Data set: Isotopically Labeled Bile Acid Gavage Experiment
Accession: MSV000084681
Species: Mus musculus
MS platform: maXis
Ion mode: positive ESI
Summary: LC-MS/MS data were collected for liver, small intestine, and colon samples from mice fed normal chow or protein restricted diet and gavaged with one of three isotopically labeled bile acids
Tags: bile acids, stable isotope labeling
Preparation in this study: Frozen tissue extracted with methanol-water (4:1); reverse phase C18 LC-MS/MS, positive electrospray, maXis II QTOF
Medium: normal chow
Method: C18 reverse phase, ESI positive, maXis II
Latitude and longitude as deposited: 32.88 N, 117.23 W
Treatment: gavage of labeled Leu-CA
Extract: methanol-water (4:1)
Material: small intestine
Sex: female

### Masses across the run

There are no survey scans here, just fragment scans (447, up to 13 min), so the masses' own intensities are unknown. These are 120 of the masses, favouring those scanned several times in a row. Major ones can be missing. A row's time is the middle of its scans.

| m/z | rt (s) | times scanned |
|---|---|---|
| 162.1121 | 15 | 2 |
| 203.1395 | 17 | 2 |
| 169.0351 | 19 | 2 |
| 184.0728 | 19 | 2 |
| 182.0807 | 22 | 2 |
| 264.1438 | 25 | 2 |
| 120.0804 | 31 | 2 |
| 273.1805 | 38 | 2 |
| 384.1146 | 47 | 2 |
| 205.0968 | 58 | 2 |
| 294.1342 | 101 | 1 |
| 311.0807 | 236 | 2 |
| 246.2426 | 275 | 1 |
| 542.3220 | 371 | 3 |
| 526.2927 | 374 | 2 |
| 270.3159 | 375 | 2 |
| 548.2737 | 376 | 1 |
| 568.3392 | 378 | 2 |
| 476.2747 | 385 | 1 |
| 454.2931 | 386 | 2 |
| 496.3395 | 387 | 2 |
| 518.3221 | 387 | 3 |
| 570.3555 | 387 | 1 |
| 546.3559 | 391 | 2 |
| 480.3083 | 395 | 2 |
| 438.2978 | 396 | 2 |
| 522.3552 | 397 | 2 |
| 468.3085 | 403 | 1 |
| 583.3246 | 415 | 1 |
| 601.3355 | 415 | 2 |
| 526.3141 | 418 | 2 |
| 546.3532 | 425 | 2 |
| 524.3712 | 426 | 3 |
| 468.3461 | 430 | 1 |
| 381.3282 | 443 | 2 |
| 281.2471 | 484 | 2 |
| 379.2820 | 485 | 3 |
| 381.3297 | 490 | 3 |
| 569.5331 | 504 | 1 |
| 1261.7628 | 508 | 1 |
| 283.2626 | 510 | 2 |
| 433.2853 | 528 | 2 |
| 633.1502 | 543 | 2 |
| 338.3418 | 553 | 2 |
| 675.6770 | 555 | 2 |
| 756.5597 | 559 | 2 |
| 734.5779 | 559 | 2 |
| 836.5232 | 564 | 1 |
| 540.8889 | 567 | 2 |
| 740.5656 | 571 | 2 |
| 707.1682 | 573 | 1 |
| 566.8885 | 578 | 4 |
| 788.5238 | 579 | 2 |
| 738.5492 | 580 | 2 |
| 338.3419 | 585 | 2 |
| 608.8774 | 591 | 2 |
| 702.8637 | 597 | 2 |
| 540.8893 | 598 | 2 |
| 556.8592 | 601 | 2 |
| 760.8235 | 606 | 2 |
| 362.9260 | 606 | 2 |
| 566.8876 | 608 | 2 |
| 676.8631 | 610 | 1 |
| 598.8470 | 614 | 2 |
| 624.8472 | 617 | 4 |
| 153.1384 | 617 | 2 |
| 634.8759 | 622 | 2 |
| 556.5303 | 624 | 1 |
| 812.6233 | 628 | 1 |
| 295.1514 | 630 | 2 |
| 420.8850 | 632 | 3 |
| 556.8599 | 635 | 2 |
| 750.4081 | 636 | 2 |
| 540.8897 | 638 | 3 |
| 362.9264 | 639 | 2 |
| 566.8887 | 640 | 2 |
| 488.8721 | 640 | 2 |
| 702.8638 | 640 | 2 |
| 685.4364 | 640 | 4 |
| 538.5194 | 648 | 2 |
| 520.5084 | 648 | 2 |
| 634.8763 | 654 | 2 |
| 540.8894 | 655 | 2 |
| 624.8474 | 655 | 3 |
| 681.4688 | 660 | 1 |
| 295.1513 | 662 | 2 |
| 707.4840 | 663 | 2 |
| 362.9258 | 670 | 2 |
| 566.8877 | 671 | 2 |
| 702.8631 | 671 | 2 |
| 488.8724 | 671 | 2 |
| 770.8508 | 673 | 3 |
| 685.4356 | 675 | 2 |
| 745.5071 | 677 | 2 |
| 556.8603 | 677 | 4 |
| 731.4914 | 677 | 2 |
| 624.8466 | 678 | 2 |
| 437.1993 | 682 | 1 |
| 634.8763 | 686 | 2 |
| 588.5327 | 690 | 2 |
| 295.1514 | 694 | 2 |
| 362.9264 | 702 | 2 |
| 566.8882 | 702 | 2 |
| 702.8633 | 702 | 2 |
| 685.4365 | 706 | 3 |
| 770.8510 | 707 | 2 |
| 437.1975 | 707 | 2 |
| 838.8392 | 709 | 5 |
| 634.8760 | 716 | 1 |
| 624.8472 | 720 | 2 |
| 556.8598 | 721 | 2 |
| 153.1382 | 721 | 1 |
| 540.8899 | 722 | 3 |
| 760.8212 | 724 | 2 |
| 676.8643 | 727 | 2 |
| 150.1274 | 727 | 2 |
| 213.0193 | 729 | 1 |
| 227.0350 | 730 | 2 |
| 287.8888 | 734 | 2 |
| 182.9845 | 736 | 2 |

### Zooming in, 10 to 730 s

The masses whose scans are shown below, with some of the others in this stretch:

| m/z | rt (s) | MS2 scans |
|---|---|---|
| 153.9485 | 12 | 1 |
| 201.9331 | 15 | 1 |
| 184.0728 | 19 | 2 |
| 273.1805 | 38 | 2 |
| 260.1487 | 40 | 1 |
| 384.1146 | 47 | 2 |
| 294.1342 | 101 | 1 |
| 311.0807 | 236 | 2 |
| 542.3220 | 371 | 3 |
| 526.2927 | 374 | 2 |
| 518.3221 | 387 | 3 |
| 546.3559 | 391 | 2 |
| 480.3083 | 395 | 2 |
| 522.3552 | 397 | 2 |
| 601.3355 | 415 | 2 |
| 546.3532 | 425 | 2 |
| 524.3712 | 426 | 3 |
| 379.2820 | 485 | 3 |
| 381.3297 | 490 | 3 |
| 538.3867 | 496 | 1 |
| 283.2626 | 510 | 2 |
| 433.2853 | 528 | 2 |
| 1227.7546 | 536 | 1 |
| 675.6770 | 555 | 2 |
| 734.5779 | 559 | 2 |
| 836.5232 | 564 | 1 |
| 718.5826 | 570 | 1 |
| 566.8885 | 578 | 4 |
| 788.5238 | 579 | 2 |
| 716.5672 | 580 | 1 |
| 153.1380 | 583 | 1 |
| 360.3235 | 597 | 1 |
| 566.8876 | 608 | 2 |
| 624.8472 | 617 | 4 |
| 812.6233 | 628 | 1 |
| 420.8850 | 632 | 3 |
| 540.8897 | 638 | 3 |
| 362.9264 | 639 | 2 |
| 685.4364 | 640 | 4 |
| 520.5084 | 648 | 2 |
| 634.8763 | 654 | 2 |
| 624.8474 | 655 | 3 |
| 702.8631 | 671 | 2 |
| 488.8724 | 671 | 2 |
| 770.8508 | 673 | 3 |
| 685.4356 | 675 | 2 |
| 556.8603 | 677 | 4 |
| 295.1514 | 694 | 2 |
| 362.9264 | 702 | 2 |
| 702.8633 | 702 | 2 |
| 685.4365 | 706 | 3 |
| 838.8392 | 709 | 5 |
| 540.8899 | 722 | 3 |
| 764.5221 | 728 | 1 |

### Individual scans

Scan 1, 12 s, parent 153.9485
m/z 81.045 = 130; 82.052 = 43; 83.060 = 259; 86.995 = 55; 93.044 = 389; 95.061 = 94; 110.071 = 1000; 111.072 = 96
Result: Formula: undetermined. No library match.

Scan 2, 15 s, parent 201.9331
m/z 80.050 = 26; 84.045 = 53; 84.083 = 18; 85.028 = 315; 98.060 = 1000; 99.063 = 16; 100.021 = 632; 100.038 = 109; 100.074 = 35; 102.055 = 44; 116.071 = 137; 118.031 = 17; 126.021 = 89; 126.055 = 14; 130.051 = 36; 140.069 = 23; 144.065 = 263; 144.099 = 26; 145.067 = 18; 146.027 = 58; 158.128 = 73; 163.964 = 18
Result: Formula: undetermined. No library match.

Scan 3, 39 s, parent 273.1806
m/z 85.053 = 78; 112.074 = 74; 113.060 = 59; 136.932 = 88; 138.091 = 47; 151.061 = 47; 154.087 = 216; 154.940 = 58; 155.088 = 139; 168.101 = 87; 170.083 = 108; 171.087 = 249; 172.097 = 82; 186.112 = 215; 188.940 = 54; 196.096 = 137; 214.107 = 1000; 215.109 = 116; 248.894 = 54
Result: Ion formula probably C13H25N2O4+.
Peak assignments: 113.060 C6H9O2+; 138.091 C8H12NO+; 154.087 C8H12NO2+; 168.101 C9H14NO2+; 172.097 C8H14NO3+; 186.112 C9H16NO3+ (C4H9NO lost); 196.096 C10H14NO3+; 214.107 C10H16NO4+ (C3H9N lost)

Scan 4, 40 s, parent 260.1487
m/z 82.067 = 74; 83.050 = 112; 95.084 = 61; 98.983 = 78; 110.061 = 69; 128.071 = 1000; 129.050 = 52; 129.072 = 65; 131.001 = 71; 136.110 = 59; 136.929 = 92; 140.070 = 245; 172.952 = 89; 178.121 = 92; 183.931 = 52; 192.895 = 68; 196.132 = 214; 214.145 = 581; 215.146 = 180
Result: Ion C12H22NO5+, likely [M+H]+ of C12H21NO5; structure open. Class: Carboxylic acids and derivatives. A better scan would help confirm this.
Peak assignments: 83.050 C5H7O+; 110.061 C6H8NO+; 128.071 C6H10NO2+; 140.070 C7H10NO2+; 196.132 C11H18NO2+ (CH2O2 + H2O lost)

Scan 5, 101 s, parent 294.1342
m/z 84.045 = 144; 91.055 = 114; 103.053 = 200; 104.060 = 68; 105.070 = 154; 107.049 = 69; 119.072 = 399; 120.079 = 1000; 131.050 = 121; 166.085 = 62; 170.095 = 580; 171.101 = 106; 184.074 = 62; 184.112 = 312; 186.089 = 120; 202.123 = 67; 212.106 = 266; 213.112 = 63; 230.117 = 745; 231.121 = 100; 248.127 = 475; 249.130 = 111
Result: Ion C15H20NO5+, likely [M+H]+ of C15H19NO5; structure open. Class: Carboxylic acids and derivatives.
Peak assignments: 91.055 C7H7+; 105.070 C8H9+; 107.049 C7H7O+; 119.072 C8H9N+•; 131.050 C9H7O+; 166.085 C9H12NO2+; 184.112 C13H14N+; 202.123 C13H16NO+ (C2H4O4 lost); 212.106 C14H14NO+; 230.117 C14H16NO2+ (CH2O2 + H2O lost); 248.127 C14H18NO3+ (CH2O2 lost)
Candidates for C15H19NO5 [M+H]+, with the chance of each: CC(=O)C(CCC(=O)O)NC(Cc1ccccc1)C(=O)O (in silico) 17%; not listed 83%

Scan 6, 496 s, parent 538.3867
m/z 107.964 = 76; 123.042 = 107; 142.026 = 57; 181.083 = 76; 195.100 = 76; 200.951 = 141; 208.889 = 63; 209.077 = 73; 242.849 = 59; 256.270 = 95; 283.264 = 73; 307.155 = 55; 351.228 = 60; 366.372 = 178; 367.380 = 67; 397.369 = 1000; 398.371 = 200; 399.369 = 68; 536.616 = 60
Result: [M+H]+ of LPE 22:0, C27H56NO7P (rule-based lipid annotation).
Peak assignments: 142.026 C2H9NO4P+; 351.228 C17H36O5P+; 366.372 C24H48NO+

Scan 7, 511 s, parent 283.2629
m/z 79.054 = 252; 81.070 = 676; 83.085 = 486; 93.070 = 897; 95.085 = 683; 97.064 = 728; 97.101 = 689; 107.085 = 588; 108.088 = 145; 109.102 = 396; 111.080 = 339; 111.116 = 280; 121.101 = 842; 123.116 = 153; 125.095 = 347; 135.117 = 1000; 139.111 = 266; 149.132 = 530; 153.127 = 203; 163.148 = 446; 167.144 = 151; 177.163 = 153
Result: Ion C18H35O2+, likely [M+H]+ of C18H34O2; structure open. Class: Fatty Acyls.
Peak assignments: 79.054 C6H7+; 81.070 C6H9+; 83.085 C6H11+; 93.070 C7H9+; 95.085 C7H11+; 97.064 C6H9O+; 97.101 C7H13+; 107.085 C8H11+; 109.102 C8H13+; 111.080 C7H11O+; 111.116 C8H15+; 121.101 C9H13+; 123.116 C9H15+; 125.095 C8H13O+; 135.117 C10H15+; 139.111 C9H15O+; 149.132 C11H17+; 153.127 C10H17O+

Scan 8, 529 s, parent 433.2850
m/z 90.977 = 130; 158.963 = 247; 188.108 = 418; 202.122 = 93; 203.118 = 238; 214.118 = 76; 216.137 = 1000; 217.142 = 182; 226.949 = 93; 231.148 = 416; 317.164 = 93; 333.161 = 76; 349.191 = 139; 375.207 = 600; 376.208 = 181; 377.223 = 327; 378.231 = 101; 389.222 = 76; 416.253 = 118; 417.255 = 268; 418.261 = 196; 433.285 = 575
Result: [M+H]+ of C28H36N2O2, probably CCOc1ccc2c(c1)C(C)=CC(C)(C)N2c1cc(OCC)cc2c1NC(C)(C)C=C2C. Class: Quinolines and derivatives.
Peak assignments: 202.122 C13H16NO+; 203.118 C12H15N2O+; 216.137 C14H18NO+; 231.148 C14H19N2O+; 317.164 C21H21N2O+; 349.191 C22H25N2O2+ (C6H12 lost); 375.207 C24H27N2O2+ (C4H10 lost); 389.222 C25H29N2O2+ (C3H8 lost); 418.261 C27H34N2O2+•; 433.285 precursor
Candidates for C28H36N2O2 [M+H]+, with the chance of each: CCOc1ccc2c(c1)C(C)=CC(C)(C)N2c1cc(OCC)cc2c1NC(C)(C)C=C2C 71%; not listed 29%

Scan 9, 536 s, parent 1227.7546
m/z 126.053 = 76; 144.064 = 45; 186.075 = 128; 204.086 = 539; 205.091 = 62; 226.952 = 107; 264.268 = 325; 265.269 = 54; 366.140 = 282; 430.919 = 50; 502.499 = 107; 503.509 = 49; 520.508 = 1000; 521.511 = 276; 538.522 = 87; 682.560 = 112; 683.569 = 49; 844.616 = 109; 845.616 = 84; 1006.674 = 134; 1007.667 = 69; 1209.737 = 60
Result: Composition C60H111N2O23+; not identified further.

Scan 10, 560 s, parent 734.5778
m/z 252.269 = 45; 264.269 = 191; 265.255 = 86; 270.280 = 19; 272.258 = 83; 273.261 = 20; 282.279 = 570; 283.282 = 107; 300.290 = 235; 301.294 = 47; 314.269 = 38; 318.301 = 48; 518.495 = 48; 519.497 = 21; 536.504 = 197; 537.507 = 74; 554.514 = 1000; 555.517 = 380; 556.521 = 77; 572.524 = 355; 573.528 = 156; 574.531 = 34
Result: Ion C40H80NO10+, likely [M+H]+ of C40H79NO10; structure open. Class: Sphingolipids.
Peak assignments: 252.269 C17H34N+; 264.269 C18H34N+; 272.258 C16H34NO2+; 282.279 C18H36NO+; 300.290 C18H38NO2+; 318.301 C18H40NO3+; 536.504 C34H66NO3+; 554.514 C34H68NO4+; 572.524 C34H70NO5+

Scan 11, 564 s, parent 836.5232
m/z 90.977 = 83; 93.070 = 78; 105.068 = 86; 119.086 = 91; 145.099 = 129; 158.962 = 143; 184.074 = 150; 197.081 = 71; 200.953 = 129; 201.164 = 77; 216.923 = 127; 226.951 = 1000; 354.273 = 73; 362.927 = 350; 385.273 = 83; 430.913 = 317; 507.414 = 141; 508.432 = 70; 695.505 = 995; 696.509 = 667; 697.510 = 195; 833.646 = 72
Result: Ion formula probably C49H75NO8P+. Some main peaks are unassigned, so the spectrum may be mixed.

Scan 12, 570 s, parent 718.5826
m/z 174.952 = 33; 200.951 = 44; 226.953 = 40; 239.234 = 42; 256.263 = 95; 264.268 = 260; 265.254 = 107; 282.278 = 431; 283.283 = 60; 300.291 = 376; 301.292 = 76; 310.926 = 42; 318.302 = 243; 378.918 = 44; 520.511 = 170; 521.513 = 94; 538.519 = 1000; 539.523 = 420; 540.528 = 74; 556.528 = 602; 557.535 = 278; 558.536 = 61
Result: Ion C40H80NO9+, likely [M+H]+ of C40H79NO9; structure open. Class: Fatty Acyls.
Peak assignments: 256.263 C16H34NO+; 264.268 C18H34N+; 282.278 C18H36NO+; 538.519 C34H68NO3+; 556.528 C34H70NO4+

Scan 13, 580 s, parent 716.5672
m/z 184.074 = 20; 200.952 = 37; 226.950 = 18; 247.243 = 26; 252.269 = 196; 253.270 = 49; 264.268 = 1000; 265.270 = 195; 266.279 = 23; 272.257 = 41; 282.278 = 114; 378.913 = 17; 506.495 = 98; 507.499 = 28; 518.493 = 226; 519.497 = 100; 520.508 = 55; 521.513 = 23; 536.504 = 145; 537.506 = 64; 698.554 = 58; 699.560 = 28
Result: Ion C40H78NO9+, likely [M+H]+ of C40H77NO9; structure open. Class: Sphingolipids.
Peak assignments: 252.269 C17H34N+; 264.268 C18H34N+; 272.257 C16H34NO2+; 282.278 C18H36NO+; 518.493 C34H64NO2+; 520.508 C34H66NO2+; 536.504 C34H66NO3+; 698.554 C40H76NO8+ (H2O lost)

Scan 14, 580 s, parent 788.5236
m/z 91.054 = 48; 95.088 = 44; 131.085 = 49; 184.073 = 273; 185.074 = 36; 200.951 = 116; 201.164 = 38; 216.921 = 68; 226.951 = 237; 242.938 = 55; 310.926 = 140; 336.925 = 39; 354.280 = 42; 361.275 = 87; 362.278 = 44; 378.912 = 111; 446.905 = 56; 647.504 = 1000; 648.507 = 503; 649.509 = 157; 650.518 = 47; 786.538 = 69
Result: Composition C45H75NO8P+; not identified further. Class: Glycerophospholipids.
Peak assignments: 91.054 C7H7+; 131.085 C10H11+; 184.073 C5H15NO4P+; 647.504 C43H67O4+

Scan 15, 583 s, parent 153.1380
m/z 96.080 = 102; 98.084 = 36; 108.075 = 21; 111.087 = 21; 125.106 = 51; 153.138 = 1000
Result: Losses from the precursor: C2H4 to 125.106. Fragments with one fitting formula: 96.080 C6H10N+. Formula: undetermined. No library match.

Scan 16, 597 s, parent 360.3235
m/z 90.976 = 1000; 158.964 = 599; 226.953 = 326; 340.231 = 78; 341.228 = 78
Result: Ion formula probably C22H43NNaO+. Another ion of the same compound would help confirm this. Some main peaks are unassigned, so the spectrum may be mixed.

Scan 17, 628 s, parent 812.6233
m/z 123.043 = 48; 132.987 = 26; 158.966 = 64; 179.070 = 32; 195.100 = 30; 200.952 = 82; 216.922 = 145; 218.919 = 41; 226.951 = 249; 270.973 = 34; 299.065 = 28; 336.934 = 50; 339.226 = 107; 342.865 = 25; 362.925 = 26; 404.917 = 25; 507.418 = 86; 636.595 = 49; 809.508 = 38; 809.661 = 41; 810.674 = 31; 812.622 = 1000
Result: Composition C44H87NNaO10+; not identified further. Another ion of the same compound would help confirm this.

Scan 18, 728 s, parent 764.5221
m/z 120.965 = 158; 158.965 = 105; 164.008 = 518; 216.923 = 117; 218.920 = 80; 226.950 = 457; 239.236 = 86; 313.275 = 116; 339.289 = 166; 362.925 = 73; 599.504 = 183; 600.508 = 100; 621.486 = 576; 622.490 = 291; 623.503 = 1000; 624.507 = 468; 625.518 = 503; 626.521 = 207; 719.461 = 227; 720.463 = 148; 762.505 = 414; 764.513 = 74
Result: Ion formula probably C43H75NO8P+.

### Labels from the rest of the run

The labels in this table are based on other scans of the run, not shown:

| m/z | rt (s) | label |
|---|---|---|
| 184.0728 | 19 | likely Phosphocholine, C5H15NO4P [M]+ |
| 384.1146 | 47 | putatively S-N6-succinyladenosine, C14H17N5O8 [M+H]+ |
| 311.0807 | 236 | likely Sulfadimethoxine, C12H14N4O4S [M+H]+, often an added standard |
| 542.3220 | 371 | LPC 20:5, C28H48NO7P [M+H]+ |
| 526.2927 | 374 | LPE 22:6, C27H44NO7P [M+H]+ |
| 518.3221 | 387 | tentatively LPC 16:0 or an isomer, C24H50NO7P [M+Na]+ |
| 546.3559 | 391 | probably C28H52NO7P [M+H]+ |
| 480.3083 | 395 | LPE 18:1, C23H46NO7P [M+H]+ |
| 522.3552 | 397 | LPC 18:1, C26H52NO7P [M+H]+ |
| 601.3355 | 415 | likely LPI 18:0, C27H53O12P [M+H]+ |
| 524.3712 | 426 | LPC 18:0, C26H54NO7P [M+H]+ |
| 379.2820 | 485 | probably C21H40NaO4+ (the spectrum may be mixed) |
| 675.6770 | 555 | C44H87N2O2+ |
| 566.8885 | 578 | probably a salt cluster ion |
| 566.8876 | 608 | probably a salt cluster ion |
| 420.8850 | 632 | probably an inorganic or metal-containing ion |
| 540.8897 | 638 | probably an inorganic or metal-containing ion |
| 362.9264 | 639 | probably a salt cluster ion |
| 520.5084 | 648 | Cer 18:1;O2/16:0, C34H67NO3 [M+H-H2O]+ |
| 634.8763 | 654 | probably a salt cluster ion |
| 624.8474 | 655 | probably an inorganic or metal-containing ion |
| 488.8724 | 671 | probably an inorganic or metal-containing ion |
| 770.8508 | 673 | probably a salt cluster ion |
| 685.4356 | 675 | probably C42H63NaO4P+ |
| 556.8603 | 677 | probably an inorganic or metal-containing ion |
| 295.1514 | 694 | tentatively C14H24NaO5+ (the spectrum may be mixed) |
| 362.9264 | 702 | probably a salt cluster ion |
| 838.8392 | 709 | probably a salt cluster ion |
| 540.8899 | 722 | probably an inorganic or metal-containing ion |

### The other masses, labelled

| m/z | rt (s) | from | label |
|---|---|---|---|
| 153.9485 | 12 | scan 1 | unlabelled |
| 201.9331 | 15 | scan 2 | unlabelled |
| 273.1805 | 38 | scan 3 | tentatively C13H25N2O4+ |
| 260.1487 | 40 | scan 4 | probably C12H21NO5 [M+H]+ |
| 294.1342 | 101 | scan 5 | probably C15H19NO5 [M+H]+ |
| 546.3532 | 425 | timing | probably [M+Na]+ of the molecule that gives 524.3712 (LPC 18:0) |
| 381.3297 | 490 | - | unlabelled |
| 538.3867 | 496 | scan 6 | LPE 22:0, C27H56NO7P [M+H]+ |
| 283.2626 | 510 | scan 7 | probably C18H34O2 [M+H]+ |
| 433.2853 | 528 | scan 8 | likely CCOc1ccc2c(c1)C(C)=CC(C)(C)N2c1cc(OCC)cc2c1NC(C)(C)C=C2C, C28H36N2O2 [M+H]+, usually a lab contaminant |
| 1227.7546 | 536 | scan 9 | probably C60H111N2O23+ |
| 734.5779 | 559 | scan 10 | probably C40H79NO10 [M+H]+ |
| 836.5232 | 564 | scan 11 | tentatively C49H75NO8P+ (the spectrum may be mixed) |
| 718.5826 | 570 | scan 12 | probably C40H79NO9 [M+H]+ |
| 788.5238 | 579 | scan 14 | C45H75NO8P+ |
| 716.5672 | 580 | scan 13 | probably C40H77NO9 [M+H]+ |
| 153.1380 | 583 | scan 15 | unlabelled |
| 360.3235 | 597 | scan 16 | tentatively C22H43NNaO+ (the spectrum may be mixed) |
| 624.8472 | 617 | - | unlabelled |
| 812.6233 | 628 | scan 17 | probably C44H87NNaO10+ |
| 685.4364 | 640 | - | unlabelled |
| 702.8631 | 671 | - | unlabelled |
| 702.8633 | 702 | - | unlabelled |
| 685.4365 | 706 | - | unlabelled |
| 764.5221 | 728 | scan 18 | tentatively C43H75NO8P+ |

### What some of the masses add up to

- At 426 s, 2 masses probably come from one molecule, LPC 18:0 (C26H54NO7P): 524.3712 [M+H]+ and 546.3532 [M+Na]+.